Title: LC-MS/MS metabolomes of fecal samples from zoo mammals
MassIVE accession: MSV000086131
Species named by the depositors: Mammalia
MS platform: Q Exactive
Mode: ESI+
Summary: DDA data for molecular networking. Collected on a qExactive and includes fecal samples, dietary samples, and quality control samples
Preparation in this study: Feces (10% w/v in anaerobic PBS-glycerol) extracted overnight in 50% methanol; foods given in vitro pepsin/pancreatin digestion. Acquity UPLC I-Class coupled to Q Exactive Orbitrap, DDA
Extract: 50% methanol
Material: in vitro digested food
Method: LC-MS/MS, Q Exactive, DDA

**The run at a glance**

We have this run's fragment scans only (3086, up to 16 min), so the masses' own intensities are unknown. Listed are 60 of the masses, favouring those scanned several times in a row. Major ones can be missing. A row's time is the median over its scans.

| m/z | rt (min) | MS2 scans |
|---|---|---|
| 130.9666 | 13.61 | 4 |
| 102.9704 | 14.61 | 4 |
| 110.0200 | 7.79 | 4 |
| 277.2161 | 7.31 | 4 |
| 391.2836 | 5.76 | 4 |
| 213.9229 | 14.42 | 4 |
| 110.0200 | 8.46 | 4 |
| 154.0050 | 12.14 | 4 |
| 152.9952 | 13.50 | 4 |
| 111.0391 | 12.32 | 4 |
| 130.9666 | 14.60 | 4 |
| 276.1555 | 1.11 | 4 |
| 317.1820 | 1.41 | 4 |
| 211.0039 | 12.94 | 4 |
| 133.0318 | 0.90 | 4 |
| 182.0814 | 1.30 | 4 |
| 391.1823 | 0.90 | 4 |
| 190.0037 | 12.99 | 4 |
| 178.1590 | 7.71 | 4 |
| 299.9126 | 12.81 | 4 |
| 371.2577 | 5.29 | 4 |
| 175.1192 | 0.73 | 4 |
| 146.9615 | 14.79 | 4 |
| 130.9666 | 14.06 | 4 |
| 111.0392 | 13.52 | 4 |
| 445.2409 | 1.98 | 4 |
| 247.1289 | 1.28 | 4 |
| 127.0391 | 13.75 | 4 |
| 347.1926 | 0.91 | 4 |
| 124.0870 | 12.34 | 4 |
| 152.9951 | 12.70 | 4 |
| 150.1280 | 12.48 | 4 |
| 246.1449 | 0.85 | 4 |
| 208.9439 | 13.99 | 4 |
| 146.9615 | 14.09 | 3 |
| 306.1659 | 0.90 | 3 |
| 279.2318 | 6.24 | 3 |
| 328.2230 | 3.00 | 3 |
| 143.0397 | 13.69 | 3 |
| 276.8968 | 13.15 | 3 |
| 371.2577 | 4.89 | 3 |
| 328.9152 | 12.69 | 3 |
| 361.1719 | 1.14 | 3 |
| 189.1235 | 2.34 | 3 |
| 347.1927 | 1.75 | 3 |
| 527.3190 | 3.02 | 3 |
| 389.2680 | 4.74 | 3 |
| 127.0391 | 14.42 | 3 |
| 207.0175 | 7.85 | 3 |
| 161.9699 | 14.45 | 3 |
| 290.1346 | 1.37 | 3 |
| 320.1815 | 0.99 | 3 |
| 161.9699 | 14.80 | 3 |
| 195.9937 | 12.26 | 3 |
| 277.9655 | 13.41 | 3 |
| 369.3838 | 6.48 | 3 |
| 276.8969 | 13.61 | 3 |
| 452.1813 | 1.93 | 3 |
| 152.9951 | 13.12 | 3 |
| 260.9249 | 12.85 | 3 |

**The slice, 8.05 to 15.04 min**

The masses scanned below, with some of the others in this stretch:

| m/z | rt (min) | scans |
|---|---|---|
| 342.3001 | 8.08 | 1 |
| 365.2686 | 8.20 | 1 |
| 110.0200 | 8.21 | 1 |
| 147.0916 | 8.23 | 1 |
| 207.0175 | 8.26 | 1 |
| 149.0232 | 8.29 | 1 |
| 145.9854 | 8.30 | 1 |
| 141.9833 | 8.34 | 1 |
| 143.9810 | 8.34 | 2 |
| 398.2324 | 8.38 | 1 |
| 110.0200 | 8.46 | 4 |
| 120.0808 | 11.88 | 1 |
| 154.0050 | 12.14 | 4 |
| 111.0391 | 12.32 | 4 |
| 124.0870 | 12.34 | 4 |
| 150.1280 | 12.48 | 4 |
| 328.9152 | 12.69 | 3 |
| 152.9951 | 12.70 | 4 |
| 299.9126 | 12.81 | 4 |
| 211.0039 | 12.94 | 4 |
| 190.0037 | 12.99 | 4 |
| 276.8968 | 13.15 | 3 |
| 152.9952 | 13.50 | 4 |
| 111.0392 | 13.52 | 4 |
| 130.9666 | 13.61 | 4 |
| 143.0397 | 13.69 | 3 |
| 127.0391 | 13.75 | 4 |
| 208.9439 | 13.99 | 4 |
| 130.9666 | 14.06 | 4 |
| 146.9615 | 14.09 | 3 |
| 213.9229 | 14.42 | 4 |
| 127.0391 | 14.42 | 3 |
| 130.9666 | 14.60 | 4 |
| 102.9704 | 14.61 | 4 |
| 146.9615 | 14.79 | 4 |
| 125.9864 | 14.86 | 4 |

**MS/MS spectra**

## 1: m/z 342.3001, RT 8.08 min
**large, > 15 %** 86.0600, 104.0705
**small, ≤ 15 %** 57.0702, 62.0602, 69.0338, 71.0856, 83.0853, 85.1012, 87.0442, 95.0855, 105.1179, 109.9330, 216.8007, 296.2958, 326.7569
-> Neutral formula C20H39NO3 ([M+H]+); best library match GABA-C16:0, SMILES CCCCCCCCCCCCCCCC(=O)NCCCC(=O)O. The isomer N-Stearoylglycine fits about as well.
Peak formulas, by exact mass: m/z 57.0702 C4H9+; m/z 69.0338 C4H5O+; m/z 71.0856 C5H11+; m/z 83.0853 C6H11+; m/z 85.1012 C6H13+; m/z 86.0600 C4H8NO+; m/z 87.0442 C4H7O2+; m/z 95.0855 C7H11+; m/z 104.0705 C4H10NO2+

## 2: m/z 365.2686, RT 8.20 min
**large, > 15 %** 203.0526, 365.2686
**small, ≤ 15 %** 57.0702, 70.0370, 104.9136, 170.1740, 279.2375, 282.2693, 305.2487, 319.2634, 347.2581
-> Tentative composition C22H37O4+.

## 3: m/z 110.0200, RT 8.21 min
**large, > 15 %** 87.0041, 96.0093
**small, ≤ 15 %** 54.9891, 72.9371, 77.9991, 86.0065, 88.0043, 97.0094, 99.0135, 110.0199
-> Reads as inorganic or metal-containing ion. This scan alone may not settle the call.

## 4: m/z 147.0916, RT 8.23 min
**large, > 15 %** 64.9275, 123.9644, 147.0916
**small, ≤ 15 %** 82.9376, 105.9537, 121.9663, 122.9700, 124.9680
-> Reads as inorganic or metal-containing ion.

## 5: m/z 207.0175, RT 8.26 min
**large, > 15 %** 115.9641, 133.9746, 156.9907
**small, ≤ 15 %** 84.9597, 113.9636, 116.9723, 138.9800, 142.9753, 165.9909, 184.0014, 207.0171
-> Reads as inorganic or metal-containing ion.

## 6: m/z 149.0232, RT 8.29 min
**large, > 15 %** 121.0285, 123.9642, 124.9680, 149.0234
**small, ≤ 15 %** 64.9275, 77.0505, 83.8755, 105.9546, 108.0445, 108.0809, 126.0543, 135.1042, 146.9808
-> Tentative composition C8H5O3+. This spectrum alone may not be enough to confirm it.

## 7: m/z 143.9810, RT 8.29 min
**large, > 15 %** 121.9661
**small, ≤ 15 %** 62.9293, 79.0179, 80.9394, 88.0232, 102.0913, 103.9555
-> Reads as inorganic or metal-containing ion.

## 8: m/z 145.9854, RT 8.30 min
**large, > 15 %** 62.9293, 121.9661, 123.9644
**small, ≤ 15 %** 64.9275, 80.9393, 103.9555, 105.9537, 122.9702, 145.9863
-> Reads as inorganic or metal-containing ion.

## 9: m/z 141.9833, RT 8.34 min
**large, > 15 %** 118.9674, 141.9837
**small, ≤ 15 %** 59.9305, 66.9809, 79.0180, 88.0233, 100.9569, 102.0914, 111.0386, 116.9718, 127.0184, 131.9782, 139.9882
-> Reads as inorganic or metal-containing ion. This scan alone may not settle the call.

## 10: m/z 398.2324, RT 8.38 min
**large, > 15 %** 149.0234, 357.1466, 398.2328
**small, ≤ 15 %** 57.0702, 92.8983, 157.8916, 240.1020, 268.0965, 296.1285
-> [M+H]+ of C24H31NO4: Diethylamino hydroxybenzoyl hexyl benzoate, CCCCCCOC(=O)c1ccccc1C(=O)c1ccc(N(CC)CC)cc1O. Likely class: Benzene and substituted derivatives.
Peak formulas, by exact mass: m/z 149.0234 C8H5O3+; m/z 240.1020 C15H14NO2+ (C9H18O2 lost); m/z 296.1285 C18H18NO3+ (C6H14O lost); m/z 398.2328 precursor
Candidates for C24H31NO4 [M+H]+, with the chance of each: Diethylamino hydroxybenzoyl hexyl benzoate, CCCCCCOC(=O)c1ccccc1C(=O)c1ccc(N(CC)CC)cc1O (0.93); not listed (0.07)

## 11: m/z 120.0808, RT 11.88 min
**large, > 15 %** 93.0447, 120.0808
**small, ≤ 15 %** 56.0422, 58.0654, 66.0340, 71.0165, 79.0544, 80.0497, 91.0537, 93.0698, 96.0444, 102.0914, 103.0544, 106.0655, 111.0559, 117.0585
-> Tentative composition C8H10N+.

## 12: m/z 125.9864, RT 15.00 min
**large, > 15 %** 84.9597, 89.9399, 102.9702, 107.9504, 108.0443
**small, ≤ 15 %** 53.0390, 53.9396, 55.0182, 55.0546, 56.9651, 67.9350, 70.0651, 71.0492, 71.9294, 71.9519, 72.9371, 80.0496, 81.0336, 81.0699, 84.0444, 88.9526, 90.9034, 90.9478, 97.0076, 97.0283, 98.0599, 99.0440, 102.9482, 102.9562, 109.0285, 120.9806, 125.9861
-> Reads as inorganic or metal-containing ion.

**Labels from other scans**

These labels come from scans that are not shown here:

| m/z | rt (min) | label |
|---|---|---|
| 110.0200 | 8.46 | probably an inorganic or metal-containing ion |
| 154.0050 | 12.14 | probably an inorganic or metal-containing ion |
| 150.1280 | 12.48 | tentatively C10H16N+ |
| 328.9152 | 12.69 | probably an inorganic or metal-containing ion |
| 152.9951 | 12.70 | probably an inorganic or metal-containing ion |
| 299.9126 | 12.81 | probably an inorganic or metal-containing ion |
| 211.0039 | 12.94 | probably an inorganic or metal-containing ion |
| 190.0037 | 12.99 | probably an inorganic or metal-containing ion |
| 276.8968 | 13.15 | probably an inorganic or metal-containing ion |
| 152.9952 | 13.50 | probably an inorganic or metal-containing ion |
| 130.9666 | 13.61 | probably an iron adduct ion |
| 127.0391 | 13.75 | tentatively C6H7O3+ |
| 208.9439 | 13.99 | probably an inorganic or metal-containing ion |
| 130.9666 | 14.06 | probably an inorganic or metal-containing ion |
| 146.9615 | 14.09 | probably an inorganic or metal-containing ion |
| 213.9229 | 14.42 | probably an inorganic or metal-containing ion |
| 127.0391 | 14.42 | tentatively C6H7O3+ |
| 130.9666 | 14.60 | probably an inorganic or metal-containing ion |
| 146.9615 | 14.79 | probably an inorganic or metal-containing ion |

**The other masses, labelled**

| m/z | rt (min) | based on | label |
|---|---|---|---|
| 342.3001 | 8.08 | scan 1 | putatively GABA-C16:0 or an isomer, C20H39NO3 [M+H]+ |
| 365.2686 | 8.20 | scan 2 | tentatively C22H37O4+ |
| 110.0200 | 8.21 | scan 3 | probably an inorganic or metal-containing ion |
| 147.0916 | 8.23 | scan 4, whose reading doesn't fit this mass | unlabelled |
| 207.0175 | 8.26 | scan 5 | probably an inorganic or metal-containing ion |
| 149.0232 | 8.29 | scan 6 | tentatively C8H5O3+ |
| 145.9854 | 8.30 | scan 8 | probably an inorganic or metal-containing ion |
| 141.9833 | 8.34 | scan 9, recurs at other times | probably an inorganic or metal-containing ion (perhaps background, or a peak's tail) |
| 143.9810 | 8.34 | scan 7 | probably an inorganic or metal-containing ion |
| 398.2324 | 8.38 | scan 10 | Diethylamino hydroxybenzoyl hexyl benzoate, C24H31NO4 [M+H]+ |
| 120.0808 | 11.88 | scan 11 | tentatively C8H10N+ |
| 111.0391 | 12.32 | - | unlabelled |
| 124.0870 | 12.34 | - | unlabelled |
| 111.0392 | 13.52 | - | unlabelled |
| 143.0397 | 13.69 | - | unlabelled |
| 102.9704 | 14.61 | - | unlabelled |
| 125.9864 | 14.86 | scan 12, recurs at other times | probably an inorganic or metal-containing ion (perhaps background, or a peak's tail) |